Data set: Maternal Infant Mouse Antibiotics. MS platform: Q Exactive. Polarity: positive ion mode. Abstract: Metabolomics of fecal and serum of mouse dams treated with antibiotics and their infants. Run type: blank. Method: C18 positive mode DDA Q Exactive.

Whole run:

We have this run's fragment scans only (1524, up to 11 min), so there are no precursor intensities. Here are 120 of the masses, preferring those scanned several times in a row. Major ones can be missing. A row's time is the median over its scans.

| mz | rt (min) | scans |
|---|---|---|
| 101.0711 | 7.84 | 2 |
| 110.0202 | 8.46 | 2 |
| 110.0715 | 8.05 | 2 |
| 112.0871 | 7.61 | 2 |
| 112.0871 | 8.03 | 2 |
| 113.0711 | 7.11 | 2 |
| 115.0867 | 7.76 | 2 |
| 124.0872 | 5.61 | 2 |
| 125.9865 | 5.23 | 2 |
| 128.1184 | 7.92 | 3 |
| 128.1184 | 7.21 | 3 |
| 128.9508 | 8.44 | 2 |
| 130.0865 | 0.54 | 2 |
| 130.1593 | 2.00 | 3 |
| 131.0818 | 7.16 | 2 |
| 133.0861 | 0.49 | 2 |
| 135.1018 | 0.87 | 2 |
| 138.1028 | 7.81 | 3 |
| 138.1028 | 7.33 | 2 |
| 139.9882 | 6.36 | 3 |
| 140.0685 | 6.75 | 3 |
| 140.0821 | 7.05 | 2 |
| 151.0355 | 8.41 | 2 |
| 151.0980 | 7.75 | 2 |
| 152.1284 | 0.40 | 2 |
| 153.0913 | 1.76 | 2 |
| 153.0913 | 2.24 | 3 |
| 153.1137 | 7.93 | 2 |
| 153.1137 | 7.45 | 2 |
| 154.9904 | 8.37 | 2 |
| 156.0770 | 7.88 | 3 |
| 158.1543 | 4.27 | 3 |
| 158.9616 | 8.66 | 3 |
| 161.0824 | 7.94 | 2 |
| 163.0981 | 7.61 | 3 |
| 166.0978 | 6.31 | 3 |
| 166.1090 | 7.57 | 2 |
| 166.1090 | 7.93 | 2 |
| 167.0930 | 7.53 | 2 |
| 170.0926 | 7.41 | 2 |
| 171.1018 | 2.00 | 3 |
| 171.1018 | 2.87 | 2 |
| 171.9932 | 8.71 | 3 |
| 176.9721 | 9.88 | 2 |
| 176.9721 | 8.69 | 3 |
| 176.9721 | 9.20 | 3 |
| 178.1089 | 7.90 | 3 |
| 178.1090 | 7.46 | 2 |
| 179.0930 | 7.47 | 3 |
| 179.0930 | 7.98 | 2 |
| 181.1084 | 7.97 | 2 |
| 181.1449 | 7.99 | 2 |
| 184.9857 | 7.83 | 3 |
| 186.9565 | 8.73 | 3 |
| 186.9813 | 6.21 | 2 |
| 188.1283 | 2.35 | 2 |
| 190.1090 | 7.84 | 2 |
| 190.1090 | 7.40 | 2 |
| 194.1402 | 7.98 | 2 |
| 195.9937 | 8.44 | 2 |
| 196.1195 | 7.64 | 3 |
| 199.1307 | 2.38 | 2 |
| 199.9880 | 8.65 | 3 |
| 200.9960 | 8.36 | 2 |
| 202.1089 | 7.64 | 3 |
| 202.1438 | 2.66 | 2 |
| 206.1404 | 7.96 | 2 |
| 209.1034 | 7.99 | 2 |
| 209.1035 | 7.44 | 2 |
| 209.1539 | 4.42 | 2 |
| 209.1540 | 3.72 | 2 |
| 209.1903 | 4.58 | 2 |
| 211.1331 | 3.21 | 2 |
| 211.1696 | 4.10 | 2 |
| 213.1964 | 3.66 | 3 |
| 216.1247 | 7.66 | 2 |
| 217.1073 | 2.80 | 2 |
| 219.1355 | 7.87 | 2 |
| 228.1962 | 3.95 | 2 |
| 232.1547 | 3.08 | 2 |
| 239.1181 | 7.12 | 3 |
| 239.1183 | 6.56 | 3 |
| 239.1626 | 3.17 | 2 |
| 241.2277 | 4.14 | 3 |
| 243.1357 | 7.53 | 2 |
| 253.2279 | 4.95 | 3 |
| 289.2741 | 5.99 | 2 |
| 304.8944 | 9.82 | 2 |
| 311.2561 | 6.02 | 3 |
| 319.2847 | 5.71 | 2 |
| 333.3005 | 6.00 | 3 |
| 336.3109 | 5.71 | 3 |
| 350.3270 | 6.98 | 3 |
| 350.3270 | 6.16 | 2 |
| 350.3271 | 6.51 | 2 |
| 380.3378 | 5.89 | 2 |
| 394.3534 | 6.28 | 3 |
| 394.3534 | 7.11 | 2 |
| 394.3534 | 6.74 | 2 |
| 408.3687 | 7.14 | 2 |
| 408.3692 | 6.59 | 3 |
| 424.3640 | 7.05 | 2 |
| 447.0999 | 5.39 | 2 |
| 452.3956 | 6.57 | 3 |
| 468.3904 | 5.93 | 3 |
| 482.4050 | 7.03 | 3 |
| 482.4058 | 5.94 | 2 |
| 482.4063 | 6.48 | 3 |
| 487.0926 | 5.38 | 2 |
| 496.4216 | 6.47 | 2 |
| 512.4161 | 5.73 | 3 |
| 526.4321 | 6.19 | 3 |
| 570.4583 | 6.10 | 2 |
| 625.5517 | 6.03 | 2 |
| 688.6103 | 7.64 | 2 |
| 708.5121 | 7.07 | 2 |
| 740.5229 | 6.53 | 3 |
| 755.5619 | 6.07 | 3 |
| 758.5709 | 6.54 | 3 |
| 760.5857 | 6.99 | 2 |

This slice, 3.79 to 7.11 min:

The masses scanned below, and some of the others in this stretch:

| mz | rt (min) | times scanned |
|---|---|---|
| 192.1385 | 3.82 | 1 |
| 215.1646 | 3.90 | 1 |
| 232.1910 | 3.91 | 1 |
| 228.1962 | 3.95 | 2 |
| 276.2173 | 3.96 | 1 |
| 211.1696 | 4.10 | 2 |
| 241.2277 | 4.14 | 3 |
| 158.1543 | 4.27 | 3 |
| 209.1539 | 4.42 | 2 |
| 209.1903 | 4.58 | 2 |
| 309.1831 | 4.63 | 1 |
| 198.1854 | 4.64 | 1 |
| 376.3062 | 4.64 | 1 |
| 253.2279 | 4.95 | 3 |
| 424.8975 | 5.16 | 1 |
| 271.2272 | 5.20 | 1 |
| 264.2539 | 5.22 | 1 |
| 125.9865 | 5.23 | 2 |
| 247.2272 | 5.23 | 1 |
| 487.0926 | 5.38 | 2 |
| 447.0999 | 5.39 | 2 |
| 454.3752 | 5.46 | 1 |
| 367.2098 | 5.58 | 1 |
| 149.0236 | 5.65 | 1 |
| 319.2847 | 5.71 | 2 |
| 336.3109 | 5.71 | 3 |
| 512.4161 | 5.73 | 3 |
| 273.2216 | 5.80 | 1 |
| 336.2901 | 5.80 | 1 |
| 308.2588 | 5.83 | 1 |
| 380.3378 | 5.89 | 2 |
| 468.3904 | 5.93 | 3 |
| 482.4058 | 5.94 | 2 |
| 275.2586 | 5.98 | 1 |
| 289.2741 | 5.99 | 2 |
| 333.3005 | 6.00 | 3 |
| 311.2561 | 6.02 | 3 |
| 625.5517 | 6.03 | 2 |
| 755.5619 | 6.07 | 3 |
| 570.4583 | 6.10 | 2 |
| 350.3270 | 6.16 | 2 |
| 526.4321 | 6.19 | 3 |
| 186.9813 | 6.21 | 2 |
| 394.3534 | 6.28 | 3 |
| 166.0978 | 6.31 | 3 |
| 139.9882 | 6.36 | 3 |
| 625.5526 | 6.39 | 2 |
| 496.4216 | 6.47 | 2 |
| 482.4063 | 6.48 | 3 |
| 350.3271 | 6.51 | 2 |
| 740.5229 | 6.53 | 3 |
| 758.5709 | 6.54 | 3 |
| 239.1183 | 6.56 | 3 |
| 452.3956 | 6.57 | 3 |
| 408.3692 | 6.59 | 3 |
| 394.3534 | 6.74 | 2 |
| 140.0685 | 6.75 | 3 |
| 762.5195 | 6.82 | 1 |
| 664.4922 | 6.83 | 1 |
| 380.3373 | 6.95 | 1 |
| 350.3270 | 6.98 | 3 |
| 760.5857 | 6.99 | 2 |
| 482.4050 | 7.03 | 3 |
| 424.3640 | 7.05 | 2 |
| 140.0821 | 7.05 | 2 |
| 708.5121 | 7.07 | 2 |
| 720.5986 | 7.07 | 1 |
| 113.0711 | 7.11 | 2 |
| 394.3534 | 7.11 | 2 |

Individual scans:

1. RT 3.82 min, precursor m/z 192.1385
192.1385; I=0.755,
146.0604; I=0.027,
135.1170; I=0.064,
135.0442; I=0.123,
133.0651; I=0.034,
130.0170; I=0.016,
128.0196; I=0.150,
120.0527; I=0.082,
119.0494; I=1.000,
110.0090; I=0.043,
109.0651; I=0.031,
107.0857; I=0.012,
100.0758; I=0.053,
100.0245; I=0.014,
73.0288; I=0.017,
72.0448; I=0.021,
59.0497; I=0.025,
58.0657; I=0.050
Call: Ion formula C12H18NO+; adduct and structure open.
Assigned peaks:
- 58.0657 = C3H8N+
- 100.0758 = C5H10NO+
- 119.0494 = C8H7O+
- 135.1170 = C10H15+
- 192.1385 = C12H18NO+ precursor

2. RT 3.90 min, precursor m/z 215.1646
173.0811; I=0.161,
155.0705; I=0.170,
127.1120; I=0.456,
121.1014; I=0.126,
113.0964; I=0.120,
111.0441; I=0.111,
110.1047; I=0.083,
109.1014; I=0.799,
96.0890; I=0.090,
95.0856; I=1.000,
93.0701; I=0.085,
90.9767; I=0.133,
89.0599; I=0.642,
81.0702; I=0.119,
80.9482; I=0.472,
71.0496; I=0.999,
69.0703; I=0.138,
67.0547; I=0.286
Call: Ion C12H23O3+, likely [M+H]+ of C12H22O3; structure open.
Assigned peaks:
- 67.0547 = C5H7+
- 69.0703 = C5H9+
- 71.0496 = C4H7O+
- 81.0702 = C6H9+
- 93.0701 = C7H9+
- 95.0856 = C7H11+
- 109.1014 = C8H13+
- 111.0441 = C6H7O2+
- 113.0964 = C7H13O+
- 121.1014 = C9H13+
- 127.1120 = C8H15O+

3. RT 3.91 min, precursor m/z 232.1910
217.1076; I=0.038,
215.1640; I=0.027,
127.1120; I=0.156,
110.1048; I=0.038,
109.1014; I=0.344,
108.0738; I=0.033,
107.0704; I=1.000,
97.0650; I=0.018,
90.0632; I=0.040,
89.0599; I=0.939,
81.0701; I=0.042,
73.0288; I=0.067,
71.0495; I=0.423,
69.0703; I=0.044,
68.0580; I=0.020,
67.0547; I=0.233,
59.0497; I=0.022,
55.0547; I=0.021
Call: Elutes with scan 2, and together they fit one molecule, C12H22O3, as [M+H]+ there and [M+NH4]+ here. The ion is then C12H26NO3+.
Assigned peaks:
- 67.0547 = C5H7+
- 69.0703 = C5H9+
- 71.0495 = C4H7O+
- 73.0288 = C3H5O2+
- 81.0701 = C6H9+
- 107.0704 = C4H11O3+
- 109.1014 = C8H13+
- 127.1120 = C8H15O+

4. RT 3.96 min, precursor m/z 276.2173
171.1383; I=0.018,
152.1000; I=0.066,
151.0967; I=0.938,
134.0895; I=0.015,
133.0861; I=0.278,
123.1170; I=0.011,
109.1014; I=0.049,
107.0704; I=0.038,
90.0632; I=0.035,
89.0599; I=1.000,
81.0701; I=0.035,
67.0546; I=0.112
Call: Ion formula probably C14H30NO4+.
Assigned peaks:
- 67.0546 = C5H7+
- 109.1014 = C8H13+
- 151.0967 = C6H15O4+

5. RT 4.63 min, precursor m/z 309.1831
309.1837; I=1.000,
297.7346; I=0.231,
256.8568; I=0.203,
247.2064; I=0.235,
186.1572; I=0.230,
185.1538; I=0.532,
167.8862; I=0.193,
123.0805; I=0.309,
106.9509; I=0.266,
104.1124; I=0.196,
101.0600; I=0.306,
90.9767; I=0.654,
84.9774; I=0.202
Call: Ion formula probably C16H30KO3+. This ion alone may not settle the call. Some main peaks are unassigned, so the spectrum may be mixed.

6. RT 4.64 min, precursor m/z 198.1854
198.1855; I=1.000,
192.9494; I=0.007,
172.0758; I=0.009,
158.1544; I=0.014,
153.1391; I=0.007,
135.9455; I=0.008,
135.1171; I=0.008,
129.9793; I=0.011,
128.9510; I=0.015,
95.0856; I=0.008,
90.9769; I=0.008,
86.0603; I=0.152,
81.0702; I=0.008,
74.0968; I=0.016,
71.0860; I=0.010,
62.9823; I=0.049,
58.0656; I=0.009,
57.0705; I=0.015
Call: Ion C12H24NO+, likely [M+H]+ of C12H23NO; structure open.
Assigned peaks:
- 57.0705 = C4H9+
- 58.0656 = C3H8N+
- 71.0860 = C5H11+
- 74.0968 = C4H12N+
- 81.0702 = C6H9+
- 86.0603 = C4H8NO+
- 95.0856 = C7H11+
- 135.1171 = C10H15+
- 158.1544 = C9H20NO+
- 198.1855 = C12H24NO+ precursor

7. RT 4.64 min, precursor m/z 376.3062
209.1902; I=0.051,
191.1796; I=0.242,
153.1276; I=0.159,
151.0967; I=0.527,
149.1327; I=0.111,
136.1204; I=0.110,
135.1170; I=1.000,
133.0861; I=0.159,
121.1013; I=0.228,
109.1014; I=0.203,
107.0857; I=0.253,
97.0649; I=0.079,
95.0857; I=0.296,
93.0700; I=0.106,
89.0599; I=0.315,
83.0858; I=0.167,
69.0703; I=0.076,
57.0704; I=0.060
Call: Ion C20H42NO5+, likely [M+NH4]+ of C20H38O5; structure open.
Assigned peaks:
- 57.0704 = C4H9+
- 69.0703 = C5H9+
- 83.0858 = C6H11+
- 93.0700 = C7H9+
- 95.0857 = C7H11+
- 97.0649 = C6H9O+
- 107.0857 = C8H11+
- 109.1014 = C8H13+
- 121.1013 = C9H13+
- 135.1170 = C10H15+
- 149.1327 = C11H17+
- 151.0967 = C6H15O4+
- 153.1276 = C10H17O+
- 191.1796 = C14H23+

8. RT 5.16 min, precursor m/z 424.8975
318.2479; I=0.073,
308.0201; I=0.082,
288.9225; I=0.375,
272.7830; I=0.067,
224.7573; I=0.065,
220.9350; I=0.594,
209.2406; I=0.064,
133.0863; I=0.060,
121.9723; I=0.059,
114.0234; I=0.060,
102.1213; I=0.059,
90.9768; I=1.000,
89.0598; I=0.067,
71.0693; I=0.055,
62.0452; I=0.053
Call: By mass alone: 133.0863 C6H13O3+, 89.0598 C4H9O2+.

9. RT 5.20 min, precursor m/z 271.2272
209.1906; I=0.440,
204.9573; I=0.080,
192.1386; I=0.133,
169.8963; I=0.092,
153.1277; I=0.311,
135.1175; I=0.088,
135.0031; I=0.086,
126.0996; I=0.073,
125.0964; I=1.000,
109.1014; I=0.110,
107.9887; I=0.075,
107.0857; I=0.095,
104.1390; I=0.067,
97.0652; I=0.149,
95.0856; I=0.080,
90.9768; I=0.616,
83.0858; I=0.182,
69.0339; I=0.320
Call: Ion formula probably C16H31O3+.
Chance of each structure for C16H30O3 [M+H]+:
- 0.35 7-(2-hydroxyethoxy)-2,4,7,9-tetramethyldec-5-yn-4-ol, CC(C)CC(C)(O)C#CC(C)(CC(C)C)OCCO
- 0.03 COCOC(CCC(C)C1CCC(=O)C1C)C(C)C
- 0.62 not listed
Assigned peaks:
- 69.0339 = C4H5O+
- 83.0858 = C6H11+
- 95.0856 = C7H11+
- 97.0652 = C6H9O+
- 107.0857 = C8H11+
- 109.1014 = C8H13+
- 125.0964 = C8H13O+
- 135.1175 = C10H15+
- 153.1277 = C10H17O+
- 209.1906 = C14H25O+

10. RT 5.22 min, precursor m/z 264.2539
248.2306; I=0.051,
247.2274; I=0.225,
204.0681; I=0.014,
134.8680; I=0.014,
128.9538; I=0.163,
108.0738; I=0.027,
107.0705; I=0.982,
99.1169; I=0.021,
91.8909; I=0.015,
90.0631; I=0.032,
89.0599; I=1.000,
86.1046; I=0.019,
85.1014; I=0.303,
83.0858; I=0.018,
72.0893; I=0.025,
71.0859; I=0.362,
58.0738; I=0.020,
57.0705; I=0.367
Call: Ion C14H34NO3+, likely [M+NH4]+ of C14H30O3; structure open.
Chance of each structure for C14H30O3 [M+NH4]+:
- 0.24 2-(2-decoxyethoxy)ethanol, CCCCCCCCCCOCCOCCO
- 0.08 2-[2-(8-methylnonoxy)ethoxy]ethanol, CC(C)CCCCCCCOCCOCCO
- 0.04 2-[2-(7-methylnonoxy)ethoxy]ethanol, CCC(C)CCCCCCOCCOCCO
- 0.64 not listed
Assigned peaks:
- 57.0705 = C4H9+
- 71.0859 = C5H11+
- 85.1014 = C6H13+
- 107.0705 = C4H11O3+
- 247.2274 = C14H31O3+

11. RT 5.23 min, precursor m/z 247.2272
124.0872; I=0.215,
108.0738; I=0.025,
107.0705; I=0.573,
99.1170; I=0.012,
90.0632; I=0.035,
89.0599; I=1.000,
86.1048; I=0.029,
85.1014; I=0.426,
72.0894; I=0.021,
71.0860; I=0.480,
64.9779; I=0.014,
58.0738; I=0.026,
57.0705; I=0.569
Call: Elutes with scan 10, and the two masses fit one molecule, C14H30O3, as [M+NH4]+ there and [M+H]+ here. Tentatively 2-(2-decoxyethoxy)ethanol, CCCCCCCCCCOCCOCCO or a related isomer (C14H30O3, [M+H]+). Likely class: Organooxygen compounds.
Assigned peaks:
- 57.0705 = C4H9+
- 71.0860 = C5H11+
- 85.1014 = C6H13+
- 107.0705 = C4H11O3+

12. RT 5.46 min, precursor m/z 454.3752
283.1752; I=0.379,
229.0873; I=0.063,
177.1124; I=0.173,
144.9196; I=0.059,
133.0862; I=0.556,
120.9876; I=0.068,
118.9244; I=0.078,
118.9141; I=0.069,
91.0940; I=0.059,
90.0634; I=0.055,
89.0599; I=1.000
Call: Ion C23H52NO7+, likely [M+NH4]+ of C23H48O7; structure open. Likely class: Organooxygen compounds.
Chance of each structure for C23H48O7 [M+NH4]+:
- 0.13 CCCCCCCCCCCOCCOCCOCCOCCOCCOCCO
- 0.11 CCCCCCCCCC(C)OCCOCCOCCOCCOCCOCCO (in silico)
- 0.03 CCCCCCC(CCCC)OCCOCCOCCOCCOCCOCCO
- 0.03 CCCCCCCCC(CC)OCCOCCOCCOCCOCCOCCO (in silico)
- 0.70 not listed
Assigned peaks:
- 89.0599 = C4H9O2+
- 133.0862 = C6H13O3+
- 177.1124 = C8H17O4+
- 283.1752 = C12H27O7+

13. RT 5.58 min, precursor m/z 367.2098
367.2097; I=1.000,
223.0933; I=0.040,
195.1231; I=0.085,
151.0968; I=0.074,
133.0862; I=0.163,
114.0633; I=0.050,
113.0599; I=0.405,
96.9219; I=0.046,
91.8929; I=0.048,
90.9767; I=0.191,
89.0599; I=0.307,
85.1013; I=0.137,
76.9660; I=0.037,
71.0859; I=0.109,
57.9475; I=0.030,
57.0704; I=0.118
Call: By mass alone: 151.0968 C6H15O4+, 133.0862 C6H13O3+, 113.0599 C6H9O2+, 89.0599 C4H9O2+, 85.1013 C6H13+, 71.0859 C5H11+, 57.0704 C4H9+. Possible markers: 133.0862 (polyethylene glycol unit), 89.0599 (polyethylene glycol unit).

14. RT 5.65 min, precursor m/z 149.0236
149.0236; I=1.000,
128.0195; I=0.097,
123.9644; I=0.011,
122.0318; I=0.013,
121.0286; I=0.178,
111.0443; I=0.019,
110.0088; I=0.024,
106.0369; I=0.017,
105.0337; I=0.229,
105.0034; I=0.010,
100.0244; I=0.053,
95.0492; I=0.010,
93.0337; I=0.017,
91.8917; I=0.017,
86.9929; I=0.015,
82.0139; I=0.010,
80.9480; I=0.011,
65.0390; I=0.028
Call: Ion formula C8H5O3+; adduct and structure open.
Assigned peaks:
- 65.0390 = C5H5+
- 93.0337 = C6H5O+
- 105.0337 = C7H5O+
- 121.0286 = C7H5O2+
- 149.0236 = C8H5O3+ precursor

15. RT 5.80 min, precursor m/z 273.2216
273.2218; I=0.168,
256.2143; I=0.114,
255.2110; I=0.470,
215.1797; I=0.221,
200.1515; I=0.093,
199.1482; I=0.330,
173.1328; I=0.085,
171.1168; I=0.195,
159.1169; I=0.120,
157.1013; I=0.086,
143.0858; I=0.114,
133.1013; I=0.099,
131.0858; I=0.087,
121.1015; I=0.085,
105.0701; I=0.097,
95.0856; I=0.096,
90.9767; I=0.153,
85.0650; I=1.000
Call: Ion formula C19H29O+; adduct and structure open.
Assigned peaks:
- 85.0650 = C5H9O+
- 95.0856 = C7H11+
- 105.0701 = C8H9+
- 121.1015 = C9H13+
- 131.0858 = C10H11+
- 133.1013 = C10H13+
- 143.0858 = C11H11+
- 157.1013 = C12H13+
- 159.1169 = C12H15+
- 171.1168 = C13H15+
- 173.1328 = C13H17+
- 199.1482 = C15H19+
- 215.1797 = C16H23+
- 255.2110 = C19H27+
- 273.2218 = C19H29O+ precursor

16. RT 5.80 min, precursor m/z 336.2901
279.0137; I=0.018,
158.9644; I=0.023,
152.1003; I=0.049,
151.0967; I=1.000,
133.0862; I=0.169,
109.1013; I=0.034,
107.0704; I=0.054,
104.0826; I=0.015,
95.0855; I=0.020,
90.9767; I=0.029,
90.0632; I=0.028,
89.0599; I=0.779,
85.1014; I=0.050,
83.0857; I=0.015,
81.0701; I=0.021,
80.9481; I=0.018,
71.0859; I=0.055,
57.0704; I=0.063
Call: Ion formula probably C21H38NO2+. A better scan would help confirm this. Some main peaks are unassigned, so the spectrum may be mixed.

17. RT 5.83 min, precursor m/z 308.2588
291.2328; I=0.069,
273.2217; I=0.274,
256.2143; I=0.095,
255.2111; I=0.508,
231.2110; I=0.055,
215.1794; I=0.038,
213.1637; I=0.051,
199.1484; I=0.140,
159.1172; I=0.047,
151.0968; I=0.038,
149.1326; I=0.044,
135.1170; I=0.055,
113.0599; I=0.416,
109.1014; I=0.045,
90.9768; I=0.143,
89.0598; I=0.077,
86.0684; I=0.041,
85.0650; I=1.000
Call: Ion C19H34NO2+, likely [M+NH4]+ of C19H30O2; structure open.
Chance of each structure for C19H30O2 [M+NH4]+:
- 0.11 Androsterone, CC12CCC3C(CCC4CC(O)CCC43C)C1CCC2=O
- 0.11 3-Hydroxyandrostan-16-one, CC12CCC3C(CCC4CC(O)CCC43C)C1CC(=O)C2
- 0.78 not listed
Assigned peaks:
- 85.0650 = C5H9O+
- 109.1014 = C8H13+
- 113.0599 = C6H9O2+
- 135.1170 = C10H15+
- 149.1326 = C11H17+
- 159.1172 = C12H15+
- 213.1637 = C16H21+
- 231.2110 = C17H27+
- 255.2111 = C19H27+
- 273.2217 = C19H29O+
- 291.2328 = C19H31O2+

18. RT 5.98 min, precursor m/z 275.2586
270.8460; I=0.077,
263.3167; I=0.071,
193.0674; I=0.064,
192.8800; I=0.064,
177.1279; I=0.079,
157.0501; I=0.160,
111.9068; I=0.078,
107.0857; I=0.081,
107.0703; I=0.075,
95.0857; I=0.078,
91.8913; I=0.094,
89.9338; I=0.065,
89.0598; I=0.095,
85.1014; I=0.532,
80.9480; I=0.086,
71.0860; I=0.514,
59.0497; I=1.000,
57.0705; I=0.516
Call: Ion C16H35O3+, likely [M+H]+ of C16H34O3; structure open.
Chance of each structure for C16H34O3 [M+H]+:
- 0.11 1-(1-decoxypropan-2-yloxy)propan-2-ol, CCCCCCCCCCOCC(C)OCC(C)O
- 0.08 CC(C)CCCC(C)CCOCC(C)OCC(C)O (in silico)
- 0.81 not listed
Assigned peaks:
- 57.0705 = C4H9+
- 59.0497 = C3H7O+
- 71.0860 = C5H11+
- 85.1014 = C6H13+
- 95.0857 = C7H11+
- 107.0703 = C4H11O3+
- 107.0857 = C8H11+

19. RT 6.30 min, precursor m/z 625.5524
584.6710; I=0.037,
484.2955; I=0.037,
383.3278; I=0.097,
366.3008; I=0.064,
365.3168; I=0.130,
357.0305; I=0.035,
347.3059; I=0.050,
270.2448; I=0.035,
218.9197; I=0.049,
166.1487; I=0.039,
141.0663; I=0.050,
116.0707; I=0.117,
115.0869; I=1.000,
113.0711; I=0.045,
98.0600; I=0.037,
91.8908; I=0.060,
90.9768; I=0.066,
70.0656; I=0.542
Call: Ion C37H73N2O5+, likely [M+H]+ of C37H72N2O5; structure open.
Chance of each structure for C37H72N2O5 [M+H]+:
- 0.19 Ornithine-containing lipid, CC(C)CCCCCCCCCCCC(=O)OC(CCCCCCCCCCCC(C)C)CC(=O)NC(CCCN)C(=O)O
- 0.05 CCCCCCCCCCCCCCC(CC(=O)NC(CCCN)C(=O)O)OC(=O)CCCCCCCCCCCC(C)C (in silico)
- 0.76 not listed
Assigned peaks:
- 70.0656 = C4H8N+
- 113.0711 = C5H9N2O+
- 115.0869 = C5H11N2O+
- 116.0707 = C5H10NO2+
- 141.0663 = C6H9N2O2+
- 365.3168 = C22H41N2O2+
- 366.3008 = C22H40NO3+
- 383.3278 = C22H43N2O3+

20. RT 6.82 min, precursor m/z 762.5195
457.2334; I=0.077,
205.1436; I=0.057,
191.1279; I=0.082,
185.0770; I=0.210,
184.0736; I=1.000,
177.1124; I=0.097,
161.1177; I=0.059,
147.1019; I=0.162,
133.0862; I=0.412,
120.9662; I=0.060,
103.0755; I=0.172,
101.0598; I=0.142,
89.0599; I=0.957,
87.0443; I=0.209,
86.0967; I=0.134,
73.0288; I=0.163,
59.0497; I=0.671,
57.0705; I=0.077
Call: By mass alone: 161.1177 C8H17O3+, 147.1019 C7H15O3+, 133.0862 C6H13O3+, 103.0755 C5H11O2+, 101.0598 C5H9O2+, 89.0599 C4H9O2+, 87.0443 C4H7O2+, 86.0967 C5H12N+, 73.0288 C3H5O2+, 59.0497 C3H7O+, 57.0705 C4H9+. Possible markers: 133.0862 (polyethylene glycol unit), 89.0599 (polyethylene glycol unit).

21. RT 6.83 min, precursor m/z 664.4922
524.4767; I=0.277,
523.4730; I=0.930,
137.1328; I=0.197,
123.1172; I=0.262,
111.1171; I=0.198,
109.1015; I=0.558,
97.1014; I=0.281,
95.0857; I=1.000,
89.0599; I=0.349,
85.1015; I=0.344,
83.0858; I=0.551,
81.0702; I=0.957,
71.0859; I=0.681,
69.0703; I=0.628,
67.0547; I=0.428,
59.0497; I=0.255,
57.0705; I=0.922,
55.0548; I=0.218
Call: PE 30:0, C35H70NO8P, [M+H]+; phosphatidylethanolamine by its class-specific fragments. Sum composition; the individual chains are not resolved.
Assigned peaks:
- 55.0548 = C4H7+
- 57.0705 = C4H9+
- 59.0497 = C3H7O+
- 67.0547 = C5H7+
- 69.0703 = C5H9+
- 71.0859 = C5H11+
- 81.0702 = C6H9+
- 83.0858 = C6H11+
- 85.1015 = C6H13+
- 95.0857 = C7H11+
- 97.1014 = C7H13+
- 109.1015 = C8H13+
- 111.1171 = C8H15+
- 123.1172 = C9H15+
- 137.1328 = C10H17+
- 523.4730 = C33H63O4+

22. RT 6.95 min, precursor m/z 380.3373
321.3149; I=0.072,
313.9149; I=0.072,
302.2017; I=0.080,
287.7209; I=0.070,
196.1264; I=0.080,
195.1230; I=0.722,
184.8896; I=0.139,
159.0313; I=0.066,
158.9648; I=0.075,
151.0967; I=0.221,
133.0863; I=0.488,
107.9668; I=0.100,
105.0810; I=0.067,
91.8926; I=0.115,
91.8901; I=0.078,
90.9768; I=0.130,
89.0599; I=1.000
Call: Likely 3,6,9,12-Tetraoxatetracosan-1-ol, CCCCCCCCCCCCOCCOCCOCCOCCO or a close isomer (C20H42O5, [M+NH4]+). Likely class: Organooxygen compounds. A better scan would help confirm this.
Chance of each structure for C20H42O5 [M+NH4]+:
- 0.29 3,6,9,12-Tetraoxatetracosan-1-ol, CCCCCCCCCCCCOCCOCCOCCOCCO
- 0.10 2-[2-[2-(2-dodecan-2-yloxyethoxy)ethoxy]ethoxy]ethanol, CCCCCCCCCCC(C)OCCOCCOCCOCCO
- 0.05 2-[2-[2-(2-dodecan-3-yloxyethoxy)ethoxy]ethoxy]ethanol, CCCCCCCCCC(CC)OCCOCCOCCOCCO
- 0.56 not listed
Assigned peaks:
- 151.0967 = C6H15O4+
- 195.1230 = C8H19O5+

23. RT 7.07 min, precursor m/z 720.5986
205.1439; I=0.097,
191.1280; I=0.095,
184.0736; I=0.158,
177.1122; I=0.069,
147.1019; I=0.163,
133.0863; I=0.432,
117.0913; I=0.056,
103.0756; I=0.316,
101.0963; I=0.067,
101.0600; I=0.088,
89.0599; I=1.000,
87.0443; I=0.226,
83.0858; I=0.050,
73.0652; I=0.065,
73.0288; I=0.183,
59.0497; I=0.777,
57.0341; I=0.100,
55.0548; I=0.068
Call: Tentative formulas, best first: C40H82NO9+, score 0.79. If C40H82NO9+: fragment formulas: 205.1439 C10H21O4+, 191.1280 C9H19O4+, 147.1019 C7H15O3+, 117.0913 C6H13O2+, 103.0756 C5H11O2+, 101.0963 C6H13O+, 101.0600 C5H9O2+, 87.0443 C4H7O2+, 83.0858 C6H11+, 73.0652 C4H9O+, 73.0288 C3H5O2+, 59.0497 C3H7O+, 57.0341 C3H5O+, 55.0548 C4H7+.

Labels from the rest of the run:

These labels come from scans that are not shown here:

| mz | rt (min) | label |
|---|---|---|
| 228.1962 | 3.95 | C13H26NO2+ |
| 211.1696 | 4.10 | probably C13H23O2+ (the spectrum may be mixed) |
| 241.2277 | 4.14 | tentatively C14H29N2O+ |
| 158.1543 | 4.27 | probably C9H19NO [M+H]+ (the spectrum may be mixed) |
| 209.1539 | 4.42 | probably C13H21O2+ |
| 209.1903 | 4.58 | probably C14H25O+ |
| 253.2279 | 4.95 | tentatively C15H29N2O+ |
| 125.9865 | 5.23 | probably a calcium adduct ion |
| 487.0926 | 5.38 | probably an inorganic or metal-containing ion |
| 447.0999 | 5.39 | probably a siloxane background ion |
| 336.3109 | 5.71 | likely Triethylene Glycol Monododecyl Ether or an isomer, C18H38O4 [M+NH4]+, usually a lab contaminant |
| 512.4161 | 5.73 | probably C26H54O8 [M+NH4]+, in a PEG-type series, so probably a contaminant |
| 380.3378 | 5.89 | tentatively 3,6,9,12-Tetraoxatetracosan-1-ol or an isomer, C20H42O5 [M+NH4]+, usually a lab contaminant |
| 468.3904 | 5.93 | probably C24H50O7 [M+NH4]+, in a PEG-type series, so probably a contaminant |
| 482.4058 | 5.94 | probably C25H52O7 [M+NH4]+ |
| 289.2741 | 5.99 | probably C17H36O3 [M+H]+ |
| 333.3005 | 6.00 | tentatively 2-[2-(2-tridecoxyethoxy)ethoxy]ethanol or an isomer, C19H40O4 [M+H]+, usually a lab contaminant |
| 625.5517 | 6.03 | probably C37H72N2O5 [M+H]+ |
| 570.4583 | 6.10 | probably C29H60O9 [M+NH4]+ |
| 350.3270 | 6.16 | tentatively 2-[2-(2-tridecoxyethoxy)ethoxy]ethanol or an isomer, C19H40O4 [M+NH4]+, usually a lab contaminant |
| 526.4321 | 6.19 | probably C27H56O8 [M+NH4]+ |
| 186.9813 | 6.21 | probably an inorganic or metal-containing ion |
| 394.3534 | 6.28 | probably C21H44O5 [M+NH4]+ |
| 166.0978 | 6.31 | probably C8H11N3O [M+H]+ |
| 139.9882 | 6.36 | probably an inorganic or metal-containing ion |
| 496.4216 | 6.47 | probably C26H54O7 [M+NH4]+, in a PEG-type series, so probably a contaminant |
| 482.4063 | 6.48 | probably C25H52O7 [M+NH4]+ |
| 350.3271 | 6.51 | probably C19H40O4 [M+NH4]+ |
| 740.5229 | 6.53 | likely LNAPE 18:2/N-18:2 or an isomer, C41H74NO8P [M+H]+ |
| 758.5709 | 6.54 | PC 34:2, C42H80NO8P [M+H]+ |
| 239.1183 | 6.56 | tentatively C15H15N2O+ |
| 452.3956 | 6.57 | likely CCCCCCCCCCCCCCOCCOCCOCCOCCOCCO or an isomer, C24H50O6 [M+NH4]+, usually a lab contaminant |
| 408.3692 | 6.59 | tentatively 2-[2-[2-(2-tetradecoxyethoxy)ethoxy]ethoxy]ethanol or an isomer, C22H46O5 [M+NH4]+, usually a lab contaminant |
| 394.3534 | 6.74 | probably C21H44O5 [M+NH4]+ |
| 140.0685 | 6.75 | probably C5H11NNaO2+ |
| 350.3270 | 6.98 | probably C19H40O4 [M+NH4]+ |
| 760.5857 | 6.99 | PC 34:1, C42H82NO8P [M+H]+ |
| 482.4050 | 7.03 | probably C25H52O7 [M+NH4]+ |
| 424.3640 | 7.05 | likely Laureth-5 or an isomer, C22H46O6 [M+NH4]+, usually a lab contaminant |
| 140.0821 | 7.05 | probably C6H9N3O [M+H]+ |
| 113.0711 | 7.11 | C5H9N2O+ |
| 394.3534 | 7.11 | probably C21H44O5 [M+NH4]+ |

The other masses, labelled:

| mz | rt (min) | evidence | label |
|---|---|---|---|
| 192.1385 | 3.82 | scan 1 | C12H18NO+ |
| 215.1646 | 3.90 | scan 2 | probably C12H22O3 [M+H]+ |
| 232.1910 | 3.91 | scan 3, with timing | probably [M+NH4]+ of the molecule that gives 215.1646 (C12H22O3) |
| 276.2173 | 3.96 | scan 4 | tentatively C14H30NO4+ |
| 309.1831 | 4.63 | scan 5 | tentatively C16H30KO3+ (the spectrum may be mixed) |
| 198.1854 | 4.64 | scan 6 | probably C12H23NO [M+H]+ |
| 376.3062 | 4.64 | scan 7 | probably C20H38O5 [M+NH4]+ |
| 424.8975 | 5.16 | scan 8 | not assigned |
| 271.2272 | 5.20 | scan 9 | tentatively C16H31O3+ |
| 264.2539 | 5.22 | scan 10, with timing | probably [M+NH4]+ of the molecule that gives 247.2272 (tentatively 2-(2-decoxyethoxy)ethanol or an isomer), usually a lab contaminant |
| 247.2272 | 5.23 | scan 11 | tentatively 2-(2-decoxyethoxy)ethanol or an isomer, C14H30O3 [M+H]+, usually a lab contaminant |
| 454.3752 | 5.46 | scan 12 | probably C23H48O7 [M+NH4]+ |
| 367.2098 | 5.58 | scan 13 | not assigned |
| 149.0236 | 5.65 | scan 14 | C8H5O3+ |
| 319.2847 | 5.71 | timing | probably [M+H]+ of the molecule that gives 336.3109 (likely Triethylene Glycol Monododecyl Ether or an isomer), usually a lab contaminant |
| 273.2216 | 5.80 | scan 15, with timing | probably [M+H-H2O]+ of the molecule that gives 308.2588 (C19H30O2) |
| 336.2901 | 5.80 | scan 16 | tentatively C21H38NO2+ (the spectrum may be mixed) |
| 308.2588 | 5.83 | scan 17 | probably C19H30O2 [M+NH4]+ |
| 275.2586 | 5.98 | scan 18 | probably C16H34O3 [M+H]+ |
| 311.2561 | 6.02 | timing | probably [M+Na]+ of the molecule that gives 289.2741 (C17H36O3) |
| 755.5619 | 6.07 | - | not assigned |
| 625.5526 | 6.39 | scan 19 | probably C37H72N2O5 [M+H]+ |
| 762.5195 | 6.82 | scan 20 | not assigned |
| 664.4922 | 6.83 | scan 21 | PE 30:0, C35H70NO8P [M+H]+ |
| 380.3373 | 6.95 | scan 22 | likely 3,6,9,12-Tetraoxatetracosan-1-ol or an isomer, C20H42O5 [M+NH4]+, usually a lab contaminant |
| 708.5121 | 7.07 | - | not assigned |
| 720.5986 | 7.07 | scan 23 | not assigned |

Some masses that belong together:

- At 3.90 min, 2 masses probably come from one molecule, C12H22O3: 215.1646 [M+H]+ and 232.1910 [M+NH4]+.
- At 5.23 min, 2 masses probably come from one molecule, tentatively 2-(2-decoxyethoxy)ethanol or an isomer (C14H30O3), usually a lab contaminant: 247.2272 [M+H]+ and 264.2539 [M+NH4]+.
- At 5.71 min, 2 masses probably come from one molecule, likely Triethylene Glycol Monododecyl Ether or an isomer (C18H38O4), usually a lab contaminant: 336.3109 [M+NH4]+ and 319.2847 [M+H]+.
- At 5.83 min, 2 masses probably come from one molecule, C19H30O2: 308.2588 [M+NH4]+ and 273.2216 [M+H-H2O]+.
- At 5.99 min, 2 masses probably come from one molecule, C17H36O3: 289.2741 [M+H]+ and 311.2561 [M+Na]+.